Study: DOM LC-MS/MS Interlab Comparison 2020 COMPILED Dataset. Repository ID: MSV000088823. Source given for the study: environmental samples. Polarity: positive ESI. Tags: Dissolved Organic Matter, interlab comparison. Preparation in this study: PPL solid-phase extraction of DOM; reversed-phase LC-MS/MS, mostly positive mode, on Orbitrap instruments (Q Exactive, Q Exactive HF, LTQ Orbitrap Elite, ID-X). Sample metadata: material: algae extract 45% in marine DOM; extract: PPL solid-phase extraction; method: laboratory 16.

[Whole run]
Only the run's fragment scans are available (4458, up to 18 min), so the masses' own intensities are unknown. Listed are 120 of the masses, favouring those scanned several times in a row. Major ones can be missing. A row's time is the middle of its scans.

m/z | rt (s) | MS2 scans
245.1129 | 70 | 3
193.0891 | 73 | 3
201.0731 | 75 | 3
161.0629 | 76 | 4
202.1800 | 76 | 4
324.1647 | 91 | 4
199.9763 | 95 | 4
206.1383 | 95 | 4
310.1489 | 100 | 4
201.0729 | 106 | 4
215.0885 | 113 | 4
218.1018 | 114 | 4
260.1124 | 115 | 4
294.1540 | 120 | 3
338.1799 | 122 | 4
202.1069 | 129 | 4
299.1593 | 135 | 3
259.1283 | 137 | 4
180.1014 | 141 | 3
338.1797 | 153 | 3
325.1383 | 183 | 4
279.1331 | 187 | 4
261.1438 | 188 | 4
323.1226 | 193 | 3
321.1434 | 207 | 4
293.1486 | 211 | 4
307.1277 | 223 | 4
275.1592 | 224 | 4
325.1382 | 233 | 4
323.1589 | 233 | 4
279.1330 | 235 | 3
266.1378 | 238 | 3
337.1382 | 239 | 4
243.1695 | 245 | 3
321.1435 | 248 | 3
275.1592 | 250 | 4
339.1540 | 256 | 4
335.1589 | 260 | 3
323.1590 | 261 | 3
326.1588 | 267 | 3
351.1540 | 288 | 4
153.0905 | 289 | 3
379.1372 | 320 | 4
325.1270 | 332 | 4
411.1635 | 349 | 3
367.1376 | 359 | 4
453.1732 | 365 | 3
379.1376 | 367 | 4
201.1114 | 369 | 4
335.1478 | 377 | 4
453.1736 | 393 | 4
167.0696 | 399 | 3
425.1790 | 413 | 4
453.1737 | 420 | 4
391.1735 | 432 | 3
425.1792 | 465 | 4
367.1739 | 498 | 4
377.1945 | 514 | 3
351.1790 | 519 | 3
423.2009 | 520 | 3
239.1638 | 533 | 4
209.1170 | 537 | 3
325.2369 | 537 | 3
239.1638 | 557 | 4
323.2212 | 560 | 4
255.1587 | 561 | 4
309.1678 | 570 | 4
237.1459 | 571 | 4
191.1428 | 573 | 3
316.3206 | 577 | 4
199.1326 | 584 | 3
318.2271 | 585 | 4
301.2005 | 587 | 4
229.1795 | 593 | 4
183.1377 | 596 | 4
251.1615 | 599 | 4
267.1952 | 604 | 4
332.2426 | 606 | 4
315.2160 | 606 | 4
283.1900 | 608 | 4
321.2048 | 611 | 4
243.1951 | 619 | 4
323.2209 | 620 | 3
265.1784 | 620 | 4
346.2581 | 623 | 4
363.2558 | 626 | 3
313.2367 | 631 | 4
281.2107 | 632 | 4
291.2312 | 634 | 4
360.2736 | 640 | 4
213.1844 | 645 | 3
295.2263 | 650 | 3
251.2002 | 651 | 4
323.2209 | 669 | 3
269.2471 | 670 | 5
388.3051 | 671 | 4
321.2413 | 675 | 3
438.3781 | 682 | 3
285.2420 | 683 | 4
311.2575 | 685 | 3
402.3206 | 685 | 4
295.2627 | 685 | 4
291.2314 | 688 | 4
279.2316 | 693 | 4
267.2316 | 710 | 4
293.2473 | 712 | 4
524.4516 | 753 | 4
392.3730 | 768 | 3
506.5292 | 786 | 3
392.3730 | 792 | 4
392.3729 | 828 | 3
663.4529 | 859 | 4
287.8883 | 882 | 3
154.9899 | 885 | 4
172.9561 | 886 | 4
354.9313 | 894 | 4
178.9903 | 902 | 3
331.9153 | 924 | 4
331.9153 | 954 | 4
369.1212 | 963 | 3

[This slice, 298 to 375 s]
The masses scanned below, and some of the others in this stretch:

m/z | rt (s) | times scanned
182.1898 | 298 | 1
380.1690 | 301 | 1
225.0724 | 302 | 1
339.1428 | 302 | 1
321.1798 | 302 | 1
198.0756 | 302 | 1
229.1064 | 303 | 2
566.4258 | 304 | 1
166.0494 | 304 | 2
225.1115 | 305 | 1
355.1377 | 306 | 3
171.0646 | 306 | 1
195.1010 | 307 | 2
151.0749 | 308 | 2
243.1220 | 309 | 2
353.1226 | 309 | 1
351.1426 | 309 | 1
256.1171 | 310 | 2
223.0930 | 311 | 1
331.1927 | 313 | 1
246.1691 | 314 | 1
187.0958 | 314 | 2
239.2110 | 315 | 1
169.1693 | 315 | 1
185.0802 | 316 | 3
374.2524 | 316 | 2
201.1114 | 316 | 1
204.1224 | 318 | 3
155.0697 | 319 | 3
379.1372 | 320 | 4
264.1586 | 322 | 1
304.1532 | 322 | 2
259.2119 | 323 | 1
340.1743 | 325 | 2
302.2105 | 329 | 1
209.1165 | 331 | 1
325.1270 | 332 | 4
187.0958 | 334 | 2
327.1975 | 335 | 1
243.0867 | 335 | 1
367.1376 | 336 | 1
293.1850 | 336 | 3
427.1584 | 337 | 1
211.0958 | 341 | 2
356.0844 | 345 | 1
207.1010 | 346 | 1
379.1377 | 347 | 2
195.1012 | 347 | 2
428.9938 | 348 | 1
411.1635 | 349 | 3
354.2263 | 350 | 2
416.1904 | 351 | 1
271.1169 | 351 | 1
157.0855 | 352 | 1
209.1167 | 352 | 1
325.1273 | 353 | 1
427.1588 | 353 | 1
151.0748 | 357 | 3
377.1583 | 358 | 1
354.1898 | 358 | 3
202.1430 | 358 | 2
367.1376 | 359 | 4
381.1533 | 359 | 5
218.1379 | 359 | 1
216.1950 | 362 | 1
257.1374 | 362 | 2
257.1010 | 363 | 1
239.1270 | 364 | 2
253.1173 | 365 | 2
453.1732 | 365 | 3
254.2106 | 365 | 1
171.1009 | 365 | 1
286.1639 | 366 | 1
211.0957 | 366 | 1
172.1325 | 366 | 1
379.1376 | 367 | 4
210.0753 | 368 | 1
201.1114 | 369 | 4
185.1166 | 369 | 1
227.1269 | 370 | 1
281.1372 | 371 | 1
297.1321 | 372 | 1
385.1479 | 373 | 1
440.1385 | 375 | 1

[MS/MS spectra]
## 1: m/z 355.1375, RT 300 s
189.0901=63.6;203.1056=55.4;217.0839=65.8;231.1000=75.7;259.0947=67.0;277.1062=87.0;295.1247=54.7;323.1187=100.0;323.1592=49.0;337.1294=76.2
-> Likely formula C17H22O8 ([M+H]+, ion C17H23O8+). This scan alone may not settle the call. Estimated probability 0.87.
Annotated peaks: 189.0901 C12H13O2+; 203.1056 C13H15O2+; 231.1000 C14H15O3+; 277.1062 C15H17O5+ (loss of C2H6O3)

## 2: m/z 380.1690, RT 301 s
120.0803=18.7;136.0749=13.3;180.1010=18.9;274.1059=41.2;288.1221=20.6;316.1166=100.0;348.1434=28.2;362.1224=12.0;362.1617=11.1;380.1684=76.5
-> Likely formula C19H25NO7 ([M+H]+, ion C19H26NO7+). Estimated probability 0.80.
Annotated peaks: 120.0803 C8H10N+; 136.0749 C8H10NO+; 180.1010 C10H14NO2+; 274.1059 C15H16NO4+; 288.1221 C16H18NO4+ (loss of C3H8O3); 316.1166 C17H18NO5+; 348.1434 C18H22NO6+ (loss of CH4O); 380.1684 C19H26NO7+ precursor

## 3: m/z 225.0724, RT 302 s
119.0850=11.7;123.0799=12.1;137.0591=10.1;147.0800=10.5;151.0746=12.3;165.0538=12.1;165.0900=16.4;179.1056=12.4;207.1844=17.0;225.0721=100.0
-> Tentative composition C9H14NaO5+. Estimated probability 0.59.
Annotated peaks: 123.0799 C8H11O+; 137.0591 C8H9O2+; 151.0746 C9H11O2+; 165.0538 C9H9O3+; 225.0721 C9H14NaO5+ precursor

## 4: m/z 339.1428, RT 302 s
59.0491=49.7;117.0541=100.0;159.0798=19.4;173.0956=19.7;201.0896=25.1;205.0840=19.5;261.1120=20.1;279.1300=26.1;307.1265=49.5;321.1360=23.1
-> Mass differences fit C6H12O6 to 159.0798. Low-mass fragments fit 117.0541 C5H9O3+, 59.0491 C3H7O+.

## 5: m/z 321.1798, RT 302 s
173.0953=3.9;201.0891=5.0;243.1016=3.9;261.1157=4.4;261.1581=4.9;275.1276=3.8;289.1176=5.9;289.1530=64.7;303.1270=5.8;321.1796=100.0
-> Tentative composition C17H25N2O4+. This scan alone may not settle the call. Estimated probability 0.73.
Annotated peaks: 173.0953 C12H13O+; 243.1016 C15H15O3+; 261.1581 C15H21N2O2+ (loss of C2H4O2); 275.1276 C16H19O4+ (loss of CH6N2); 289.1530 C16H21N2O3+ (loss of CH4O); 321.1796 C17H25N2O4+ precursor

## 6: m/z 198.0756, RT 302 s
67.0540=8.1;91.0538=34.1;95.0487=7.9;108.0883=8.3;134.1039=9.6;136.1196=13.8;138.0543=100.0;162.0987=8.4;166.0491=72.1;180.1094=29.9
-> Likely formula C9H11NO4 ([M+H]+, ion C9H12NO4+). Estimated probability 0.86.
Annotated peaks: 67.0540 C5H7+; 91.0538 C7H7+; 95.0487 C6H7O+; 138.0543 C7H8NO2+ (loss of C2H4O2); 166.0491 C8H8NO3+ (loss of CH4O)

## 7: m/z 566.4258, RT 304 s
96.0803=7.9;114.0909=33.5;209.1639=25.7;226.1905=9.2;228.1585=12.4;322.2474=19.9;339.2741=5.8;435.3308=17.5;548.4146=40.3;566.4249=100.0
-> [M+H]+ of C30H55N5O5; best candidate, uncertain: O=C1CCCCCNC(=O)CCCCCNC(=O)CCCCCNC(=O)CCCCCNC(=O)CCCCCN1. Estimated probability 0.58.
Annotated peaks: 96.0803 C6H10N+; 114.0909 C6H12NO+; 209.1639 C12H21N2O+; 226.1905 C12H24N3O+; 228.1585 C12H22NO3+; 322.2474 C18H32N3O2+; 339.2741 C18H35N4O2+; 435.3308 C24H43N4O3+; 548.4146 C30H54N5O4+ (loss of H2O); 566.4249 C30H56N5O5+ precursor
Structure candidates for C30H55N5O5 [M+H]+, most likely first: O=C1CCCCCNC(=O)CCCCCNC(=O)CCCCCNC(=O)CCCCCNC(=O)CCCCCN1 58%; not listed 42%

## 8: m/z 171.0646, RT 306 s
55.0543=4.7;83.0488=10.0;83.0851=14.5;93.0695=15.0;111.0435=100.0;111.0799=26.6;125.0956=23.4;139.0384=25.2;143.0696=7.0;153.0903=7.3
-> Likely formula C8H10O4 ([M+H]+, ion C8H11O4+). Estimated probability 0.87.
Annotated peaks: 55.0543 C4H7+; 83.0488 C5H7O+ (loss of C3H4O3); 83.0851 C6H11+ (loss of C2O4); 93.0695 C7H9+ (loss of CH2O4); 111.0435 C6H7O2+ (loss of C2H4O2); 139.0384 C7H7O3+ (loss of CH4O); 143.0696 C7H11O3+ (loss of CO)

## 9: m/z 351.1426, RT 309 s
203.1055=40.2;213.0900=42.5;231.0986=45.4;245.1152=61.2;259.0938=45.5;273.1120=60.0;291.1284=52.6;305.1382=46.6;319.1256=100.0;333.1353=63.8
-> Not annotated.

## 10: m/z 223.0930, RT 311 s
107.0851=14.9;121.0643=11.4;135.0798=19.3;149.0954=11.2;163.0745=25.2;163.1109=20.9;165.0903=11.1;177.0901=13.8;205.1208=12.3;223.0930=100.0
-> Likely formula C10H16O4 ([M+Na]+, ion C10H16NaO4+). This scan alone may not settle the call. Estimated probability 0.75.
Annotated peaks: 107.0851 C8H11+; 121.0643 C8H9O+; 135.0798 C9H11O+; 149.0954 C10H13O+; 163.0745 C10H11O2+; 165.0903 C10H13O2+; 223.0930 C10H16NaO4+ precursor

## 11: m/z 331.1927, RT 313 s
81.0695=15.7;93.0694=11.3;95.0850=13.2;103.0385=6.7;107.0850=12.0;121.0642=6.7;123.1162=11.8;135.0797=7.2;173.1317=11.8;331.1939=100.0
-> Low-mass fragments fit 173.1317 C13H17+, 123.1162 C9H15+, 121.0642 C8H9O+, 107.0850 C8H11+, 103.0385 C4H7O3+, 95.0850 C7H11+, 93.0694 C7H9+, 81.0695 C6H9+.

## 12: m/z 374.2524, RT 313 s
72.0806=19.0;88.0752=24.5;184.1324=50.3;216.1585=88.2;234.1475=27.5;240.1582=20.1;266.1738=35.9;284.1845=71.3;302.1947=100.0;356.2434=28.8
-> Likely formula C19H35NO6 ([M+H]+, ion C19H36NO6+). Estimated probability 0.85.
Annotated peaks: 72.0806 C4H10N+; 88.0752 C4H10NO+; 184.1324 C10H18NO2+; 216.1585 C11H22NO3+; 240.1582 C13H22NO3+; 284.1845 C15H26NO4+ (loss of C4H10O2); 302.1947 C15H28NO5+ (loss of C4H8O); 356.2434 C19H34NO5+ (loss of H2O)

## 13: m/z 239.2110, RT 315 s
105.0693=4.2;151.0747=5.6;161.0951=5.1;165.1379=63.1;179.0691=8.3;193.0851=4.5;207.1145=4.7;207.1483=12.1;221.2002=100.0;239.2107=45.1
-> Likely formula C14H26N2O ([M+H]+, ion C14H27N2O+). This scan alone may not settle the call. Estimated probability 0.72.
Annotated peaks: 105.0693 C8H9+; 165.1379 C10H17N2+ (loss of C4H10O); 221.2002 C14H25N2+ (loss of H2O); 239.2107 C14H27N2O+ precursor

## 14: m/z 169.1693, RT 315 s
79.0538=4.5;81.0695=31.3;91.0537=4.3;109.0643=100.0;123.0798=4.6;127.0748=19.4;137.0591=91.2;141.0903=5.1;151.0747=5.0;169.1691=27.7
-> Low-mass fragments fit 81.0695 C6H9+.

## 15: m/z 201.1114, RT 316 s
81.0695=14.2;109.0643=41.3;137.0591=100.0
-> Likely formula C10H16O4 ([M+H]+, ion C10H17O4+). Estimated probability 0.82.
Annotated peaks: 81.0695 C6H9+; 109.0643 C7H9O+ (loss of C3H8O3); 137.0591 C8H9O2+

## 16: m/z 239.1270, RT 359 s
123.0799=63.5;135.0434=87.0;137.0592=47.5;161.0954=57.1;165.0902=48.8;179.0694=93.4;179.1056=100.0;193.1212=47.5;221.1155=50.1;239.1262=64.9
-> Ion formula C13H19O4+; adduct and structure open. Estimated probability 1.00.
Annotated peaks: 123.0799 C8H11O+; 135.0434 C8H7O2+; 137.0592 C8H9O2+; 161.0954 C11H13O+ (loss of C2H6O3); 165.0902 C10H13O2+ (loss of C3H6O2); 179.0694 C10H11O3+ (loss of C3H8O); 179.1056 C11H15O2+ (loss of C2H4O2); 193.1212 C12H17O2+ (loss of CH2O2); 239.1262 C13H19O4+ precursor

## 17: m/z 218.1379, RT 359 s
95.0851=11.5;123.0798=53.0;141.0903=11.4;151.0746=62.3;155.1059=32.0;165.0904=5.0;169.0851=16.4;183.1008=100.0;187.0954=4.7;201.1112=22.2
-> Likely formula C10H16O4 ([M+NH4]+, ion C10H20NO4+). Estimated probability 0.98.
Annotated peaks: 95.0851 C7H11+; 123.0798 C8H11O+; 141.0903 C8H13O2+ (loss of C2H7NO2); 151.0746 C9H11O2+; 155.1059 C9H15O2+ (loss of CH5NO2); 165.0904 C10H13O2+ (loss of 2 H2O + NH3); 169.0851 C9H13O3+; 183.1008 C10H15O3+ (loss of H2O + NH3); 187.0954 C9H15O4+ (loss of CH5N); 201.1112 C10H17O4+ (loss of NH3)
Structure candidates for C10H16O4 [M+NH4]+, most likely first: methyl 5-(5-oxooxolan-2-yl)pentanoate, COC(=O)CCCCC1CCC(=O)O1 8%; methyl 4-[(3R,5R)-5-methyl-2-oxooxolan-3-yl]butanoate, COC(=O)CCCC1CC(C)OC1=O 7%; methyl 3-(2,2-dimethyl-5-oxooxolan-3-yl)propanoate, COC(=O)CCC1CC(=O)OC1(C)C 6%; not listed 79%

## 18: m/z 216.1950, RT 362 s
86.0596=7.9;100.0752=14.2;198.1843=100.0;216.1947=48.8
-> Likely formula C12H25NO2 ([M+H]+, ion C12H26NO2+). Estimated probability 0.98.
Annotated peaks: 86.0596 C4H8NO+; 100.0752 C5H10NO+; 198.1843 C12H24NO+ (loss of H2O); 216.1947 C12H26NO2+ precursor

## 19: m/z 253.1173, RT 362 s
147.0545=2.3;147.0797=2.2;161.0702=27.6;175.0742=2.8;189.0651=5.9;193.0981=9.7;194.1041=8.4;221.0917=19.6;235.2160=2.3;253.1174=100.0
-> Likely formula C12H16N2O4 ([M+H]+, ion C12H17N2O4+). Estimated probability 0.98.
Annotated peaks: 147.0545 C8H7N2O+; 147.0797 C10H11O+; 161.0702 C9H9N2O+ (loss of C3H8O3); 175.0742 C11H11O2+ (loss of CH6N2O2); 189.0651 C10H9N2O2+; 194.1041 C10H14N2O2+•; 221.0917 C11H13N2O3+ (loss of CH4O); 253.1174 C12H17N2O4+ precursor

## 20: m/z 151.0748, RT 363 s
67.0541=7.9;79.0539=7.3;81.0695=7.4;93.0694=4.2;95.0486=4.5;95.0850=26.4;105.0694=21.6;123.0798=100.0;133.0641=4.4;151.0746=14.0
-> Ion formula C9H11O2+; adduct and structure open. Estimated probability 1.00.
Annotated peaks: 67.0541 C5H7+ (loss of C4H4O2); 79.0539 C6H7+ (loss of C3H4O2); 81.0695 C6H9+ (loss of C3H2O2); 93.0694 C7H9+ (loss of C2H2O2); 95.0486 C6H7O+ (loss of C3H4O); 95.0850 C7H11+ (loss of C2O2); 105.0694 C8H9+ (loss of CH2O2); 123.0798 C8H11O+ (loss of CO); 133.0641 C9H9O+ (loss of H2O); 151.0746 C9H11O2+ precursor

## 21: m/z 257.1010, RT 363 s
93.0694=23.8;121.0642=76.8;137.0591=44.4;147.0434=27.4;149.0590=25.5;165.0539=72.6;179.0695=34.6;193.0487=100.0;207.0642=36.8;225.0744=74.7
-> Likely formula C12H16O6 ([M+H]+, ion C12H17O6+). Estimated probability 0.98.
Annotated peaks: 93.0694 C7H9+; 121.0642 C8H9O+; 137.0591 C8H9O2+; 147.0434 C9H7O2+; 149.0590 C9H9O2+; 165.0539 C9H9O3+ (loss of C3H8O3); 179.0695 C10H11O3+ (loss of C2H6O3); 193.0487 C10H9O4+; 207.0642 C11H11O4+; 225.0744 C11H13O5+ (loss of CH4O)

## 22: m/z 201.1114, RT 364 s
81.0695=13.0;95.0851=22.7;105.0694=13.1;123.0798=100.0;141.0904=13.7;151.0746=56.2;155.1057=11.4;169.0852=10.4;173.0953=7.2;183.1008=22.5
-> Likely formula C10H16O4 ([M+H]+, ion C10H17O4+). Estimated probability 0.87.
Annotated peaks: 81.0695 C6H9+; 95.0851 C7H11+; 105.0694 C8H9+; 123.0798 C8H11O+ (loss of C2H6O3); 141.0904 C8H13O2+ (loss of C2H4O2); 151.0746 C9H11O2+; 155.1057 C9H15O2+ (loss of CH2O2); 169.0852 C9H13O3+ (loss of CH4O); 183.1008 C10H15O3+ (loss of H2O)

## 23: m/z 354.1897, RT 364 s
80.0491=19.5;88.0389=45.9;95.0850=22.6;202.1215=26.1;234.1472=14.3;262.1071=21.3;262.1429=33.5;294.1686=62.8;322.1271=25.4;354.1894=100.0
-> Likely formula C18H27NO6 ([M+H]+, ion C18H28NO6+). Estimated probability 0.91.
Annotated peaks: 80.0491 C5H6N+; 88.0389 C3H6NO2+; 95.0850 C7H11+; 202.1215 C13H16NO+; 234.1472 C14H20NO2+; 262.1429 C15H20NO3+ (loss of C3H8O3); 294.1686 C16H24NO4+ (loss of C2H4O2); 354.1894 C18H28NO6+ precursor
Structure candidates for C18H27NO6 [M+H]+, most likely first: COC(=O)CC1C(C(C)=CC=CC(C)C(=O)OC)CNC1C(=O)OC (in silico) 14%; not listed 86%

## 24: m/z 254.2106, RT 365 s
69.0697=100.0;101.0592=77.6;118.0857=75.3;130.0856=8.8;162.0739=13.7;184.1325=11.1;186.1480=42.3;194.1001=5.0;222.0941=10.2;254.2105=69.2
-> Ion formula C15H28NO2+; adduct and structure open. Estimated probability 1.00.
Annotated peaks: 69.0697 C5H9+; 101.0592 C5H9O2+; 118.0857 C5H12NO2+; 130.0856 C6H12NO2+; 184.1325 C10H18NO2+ (loss of C5H10); 186.1480 C10H20NO2+ (loss of C5H8); 254.2105 C15H28NO2+ precursor

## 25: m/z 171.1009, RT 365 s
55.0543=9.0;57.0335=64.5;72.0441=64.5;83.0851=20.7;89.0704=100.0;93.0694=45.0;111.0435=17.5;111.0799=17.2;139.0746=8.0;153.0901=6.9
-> Likely formula C9H14O3 ([M+H]+, ion C9H15O3+). Estimated probability 0.74.
Annotated peaks: 55.0543 C4H7+; 57.0335 C3H5O+; 83.0851 C6H11+ (loss of C3H4O3); 93.0694 C7H9+ (loss of C2H6O3); 111.0435 C6H7O2+ (loss of C3H8O); 111.0799 C7H11O+ (loss of C2H4O2); 139.0746 C8H11O2+ (loss of CH4O); 153.0901 C9H13O2+ (loss of H2O)

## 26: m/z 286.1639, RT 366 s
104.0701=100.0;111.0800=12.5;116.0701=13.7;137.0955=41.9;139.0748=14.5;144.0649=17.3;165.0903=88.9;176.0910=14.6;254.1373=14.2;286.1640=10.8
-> Ion formula C14H24NO5+; adduct and structure open. Estimated probability 0.99.
Annotated peaks: 104.0701 C4H10NO2+; 111.0800 C7H11O+; 116.0701 C5H10NO2+; 137.0955 C9H13O+; 139.0748 C8H11O2+; 144.0649 C6H10NO3+; 165.0903 C10H13O2+; 176.0910 C7H14NO4+; 254.1373 C13H20NO4+ (loss of CH4O); 286.1640 C14H24NO5+ precursor

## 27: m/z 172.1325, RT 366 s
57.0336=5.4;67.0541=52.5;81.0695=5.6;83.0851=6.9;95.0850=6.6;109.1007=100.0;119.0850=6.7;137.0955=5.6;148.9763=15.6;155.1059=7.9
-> Likely formula C9H14O2 ([M+NH4]+, ion C9H18NO2+). Estimated probability 0.93.
Annotated peaks: 57.0336 C3H5O+; 67.0541 C5H7+; 81.0695 C6H9+ (loss of C3H9NO2); 83.0851 C6H11+ (loss of C3H7NO2); 95.0850 C7H11+ (loss of C2H7NO2); 109.1007 C8H13+ (loss of CH5NO2); 119.0850 C9H11+ (loss of 2 H2O + NH3); 137.0955 C9H13O+ (loss of H2O + NH3); 155.1059 C9H15O2+ (loss of NH3)

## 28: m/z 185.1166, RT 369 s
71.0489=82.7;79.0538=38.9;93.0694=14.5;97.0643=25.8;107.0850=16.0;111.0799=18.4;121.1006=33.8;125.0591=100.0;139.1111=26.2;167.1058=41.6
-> Likely formula C10H16O3 ([M+H]+, ion C10H17O3+). Estimated probability 0.84.
Annotated peaks: 71.0489 C4H7O+; 79.0538 C6H7+; 93.0694 C7H9+ (loss of C3H8O3); 97.0643 C6H9O+ (loss of C4H8O2); 107.0850 C8H11+ (loss of C2H6O3); 111.0799 C7H11O+ (loss of C3H6O2); 121.1006 C9H13+ (loss of CH2O2 + H2O); 125.0591 C7H9O2+ (loss of C3H8O); 139.1111 C9H15O+ (loss of CH2O2); 167.1058 C10H15O2+ (loss of H2O)

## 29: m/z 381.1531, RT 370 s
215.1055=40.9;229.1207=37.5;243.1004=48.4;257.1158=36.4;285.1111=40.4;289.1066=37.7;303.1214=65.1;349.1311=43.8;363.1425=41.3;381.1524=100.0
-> Likely formula C19H24O8 ([M+H]+, ion C19H25O8+). Estimated probability 0.96.
Annotated peaks: 215.1055 C14H15O2+; 243.1004 C15H15O3+; 257.1158 C16H17O3+; 285.1111 C17H17O4+; 289.1066 C16H17O5+ (loss of C3H8O3); 303.1214 C17H19O5+ (loss of C2H6O3); 363.1425 C19H23O7+ (loss of H2O); 381.1524 C19H25O8+ precursor

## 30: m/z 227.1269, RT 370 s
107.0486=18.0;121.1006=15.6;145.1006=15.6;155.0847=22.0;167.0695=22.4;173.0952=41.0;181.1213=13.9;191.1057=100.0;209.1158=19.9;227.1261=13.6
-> Likely formula C12H18O4 ([M+H]+, ion C12H19O4+). Estimated probability 0.90.
Annotated peaks: 107.0486 C7H7O+; 121.1006 C9H13+; 145.1006 C11H13+; 155.0847 C12H11+; 167.0695 C9H11O3+ (loss of C3H8O); 173.0952 C12H13O+ (loss of 3 H2O); 181.1213 C11H17O2+ (loss of CH2O2); 191.1057 C12H15O2+ (loss of 2 H2O); 209.1158 C12H17O3+ (loss of H2O); 227.1261 C12H19O4+ precursor

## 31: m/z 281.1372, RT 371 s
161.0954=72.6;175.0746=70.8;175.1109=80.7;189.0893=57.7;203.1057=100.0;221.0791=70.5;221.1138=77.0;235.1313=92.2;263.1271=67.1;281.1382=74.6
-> Ion formula C15H21O5+; adduct and structure open. Estimated probability 1.00.
Annotated peaks: 161.0954 C11H13O+; 175.0746 C11H11O2+; 175.1109 C12H15O+; 203.1057 C13H15O2+ (loss of C2H6O3); 235.1313 C14H19O3+ (loss of CH2O2); 263.1271 C15H19O4+ (loss of H2O); 281.1382 C15H21O5+ precursor

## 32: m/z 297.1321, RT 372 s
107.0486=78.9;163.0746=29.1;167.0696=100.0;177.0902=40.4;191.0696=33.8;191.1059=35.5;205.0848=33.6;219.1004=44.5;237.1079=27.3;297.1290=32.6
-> Likely formula C15H20O6 ([M+H]+, ion C15H21O6+). Estimated probability 0.76.
Annotated peaks: 107.0486 C7H7O+; 163.0746 C10H11O2+; 167.0696 C9H11O3+; 177.0902 C11H13O2+; 191.0696 C11H11O3+; 191.1059 C12H15O2+; 205.0848 C12H13O3+ (loss of C3H8O3); 219.1004 C13H15O3+ (loss of C2H6O3); 297.1290 C15H21O6+ precursor

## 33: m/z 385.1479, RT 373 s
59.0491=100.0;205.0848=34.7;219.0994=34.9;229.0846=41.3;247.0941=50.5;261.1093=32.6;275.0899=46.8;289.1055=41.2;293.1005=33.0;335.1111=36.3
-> Tentative composition C18H25O9+. This ion alone may not settle the call. Estimated probability 0.75.
Annotated peaks: 59.0491 C3H7O+; 205.0848 C12H13O3+; 275.0899 C15H15O5+; 289.1055 C16H17O5+; 293.1005 C15H17O6+ (loss of C3H8O3); 335.1111 C17H19O7+

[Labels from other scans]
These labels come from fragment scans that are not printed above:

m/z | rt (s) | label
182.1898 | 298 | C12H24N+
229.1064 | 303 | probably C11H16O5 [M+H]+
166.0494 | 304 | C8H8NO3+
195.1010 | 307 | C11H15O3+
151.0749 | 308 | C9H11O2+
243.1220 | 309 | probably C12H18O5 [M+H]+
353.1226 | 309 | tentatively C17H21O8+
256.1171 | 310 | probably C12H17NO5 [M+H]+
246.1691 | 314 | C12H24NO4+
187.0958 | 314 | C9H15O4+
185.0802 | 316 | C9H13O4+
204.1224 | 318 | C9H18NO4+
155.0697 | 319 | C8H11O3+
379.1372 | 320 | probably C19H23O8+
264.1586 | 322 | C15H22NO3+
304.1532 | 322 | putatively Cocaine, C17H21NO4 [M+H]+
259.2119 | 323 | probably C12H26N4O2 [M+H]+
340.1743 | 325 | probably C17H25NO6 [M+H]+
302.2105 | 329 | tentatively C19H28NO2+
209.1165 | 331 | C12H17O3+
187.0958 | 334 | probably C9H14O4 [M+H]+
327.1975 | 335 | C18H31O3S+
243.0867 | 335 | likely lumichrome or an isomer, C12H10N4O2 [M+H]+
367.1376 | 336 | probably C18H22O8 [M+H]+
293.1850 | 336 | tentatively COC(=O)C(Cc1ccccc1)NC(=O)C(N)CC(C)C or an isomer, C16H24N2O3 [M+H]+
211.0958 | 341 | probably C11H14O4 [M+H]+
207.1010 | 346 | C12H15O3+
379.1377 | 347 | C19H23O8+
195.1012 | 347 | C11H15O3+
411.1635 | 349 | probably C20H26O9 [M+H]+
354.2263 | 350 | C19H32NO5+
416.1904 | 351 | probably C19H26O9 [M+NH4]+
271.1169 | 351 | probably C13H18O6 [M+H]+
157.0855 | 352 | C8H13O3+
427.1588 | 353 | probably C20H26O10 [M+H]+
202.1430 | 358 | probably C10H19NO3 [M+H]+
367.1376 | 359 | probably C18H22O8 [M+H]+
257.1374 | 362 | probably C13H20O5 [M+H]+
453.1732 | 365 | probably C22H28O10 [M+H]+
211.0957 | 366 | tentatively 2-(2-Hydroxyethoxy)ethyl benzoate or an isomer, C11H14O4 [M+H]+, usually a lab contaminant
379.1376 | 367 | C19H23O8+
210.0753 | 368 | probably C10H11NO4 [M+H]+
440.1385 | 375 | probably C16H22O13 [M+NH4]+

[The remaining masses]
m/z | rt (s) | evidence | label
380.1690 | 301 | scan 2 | probably C19H25NO7 [M+H]+
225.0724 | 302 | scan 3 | tentatively C9H14NaO5+
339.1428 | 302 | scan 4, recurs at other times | not assigned (perhaps background, or a peak's tail)
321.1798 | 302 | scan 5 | tentatively C17H25N2O4+
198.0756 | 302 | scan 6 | probably C9H11NO4 [M+H]+
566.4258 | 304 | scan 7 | tentatively O=C1CCCCCNC(=O)CCCCCNC(=O)CCCCCNC(=O)CCCCCNC(=O)CCCCCN1, C30H55N5O5 [M+H]+, usually a lab contaminant
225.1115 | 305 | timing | probably [M+H-H2O]+ of the molecule that gives 243.1220 (C12H18O5)
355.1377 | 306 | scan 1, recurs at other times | probably C17H22O8 [M+H]+ (perhaps background, or a peak's tail)
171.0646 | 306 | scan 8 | probably C8H10O4 [M+H]+
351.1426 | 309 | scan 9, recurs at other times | not assigned (perhaps background, or a peak's tail)
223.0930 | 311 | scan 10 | probably C10H16O4 [M+Na]+
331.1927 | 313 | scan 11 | not assigned
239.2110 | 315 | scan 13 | probably C14H26N2O [M+H]+
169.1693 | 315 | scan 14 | not assigned
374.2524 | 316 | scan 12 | probably C19H35NO6 [M+H]+
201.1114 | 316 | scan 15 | probably C10H16O4 [M+H]+
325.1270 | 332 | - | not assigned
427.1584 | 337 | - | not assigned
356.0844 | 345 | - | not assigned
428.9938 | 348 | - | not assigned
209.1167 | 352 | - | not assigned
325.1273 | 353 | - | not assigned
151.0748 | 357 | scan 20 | C9H11O2+
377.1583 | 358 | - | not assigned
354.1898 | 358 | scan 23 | probably C18H27NO6 [M+H]+
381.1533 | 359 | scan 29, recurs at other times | probably C19H24O8 [M+H]+ (perhaps background, or a peak's tail)
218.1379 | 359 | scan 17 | probably C10H16O4 [M+NH4]+
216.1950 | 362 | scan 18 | probably C12H25NO2 [M+H]+
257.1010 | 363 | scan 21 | probably C12H16O6 [M+H]+
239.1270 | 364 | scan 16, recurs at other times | C13H19O4+ (perhaps background, or a peak's tail)
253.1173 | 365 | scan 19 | probably C12H16N2O4 [M+H]+
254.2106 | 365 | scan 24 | C15H28NO2+
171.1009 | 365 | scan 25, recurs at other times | probably C9H14O3 [M+H]+ (perhaps background, or a peak's tail)
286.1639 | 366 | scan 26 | C14H24NO5+
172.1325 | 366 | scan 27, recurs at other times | probably C9H14O2 [M+NH4]+ (perhaps background, or a peak's tail)
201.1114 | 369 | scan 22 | probably C10H16O4 [M+H]+
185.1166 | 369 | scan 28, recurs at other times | probably C10H16O3 [M+H]+ (perhaps background, or a peak's tail)
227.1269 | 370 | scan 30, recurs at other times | probably C12H18O4 [M+H]+ (perhaps background, or a peak's tail)
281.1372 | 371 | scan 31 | C15H21O5+
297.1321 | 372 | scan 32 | probably C15H20O6 [M+H]+
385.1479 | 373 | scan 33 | tentatively C18H25O9+

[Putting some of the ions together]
- At 309 s, 2 masses probably come from one molecule, C12H18O5: 243.1220 [M+H]+ and 225.1115 [M+H-H2O]+.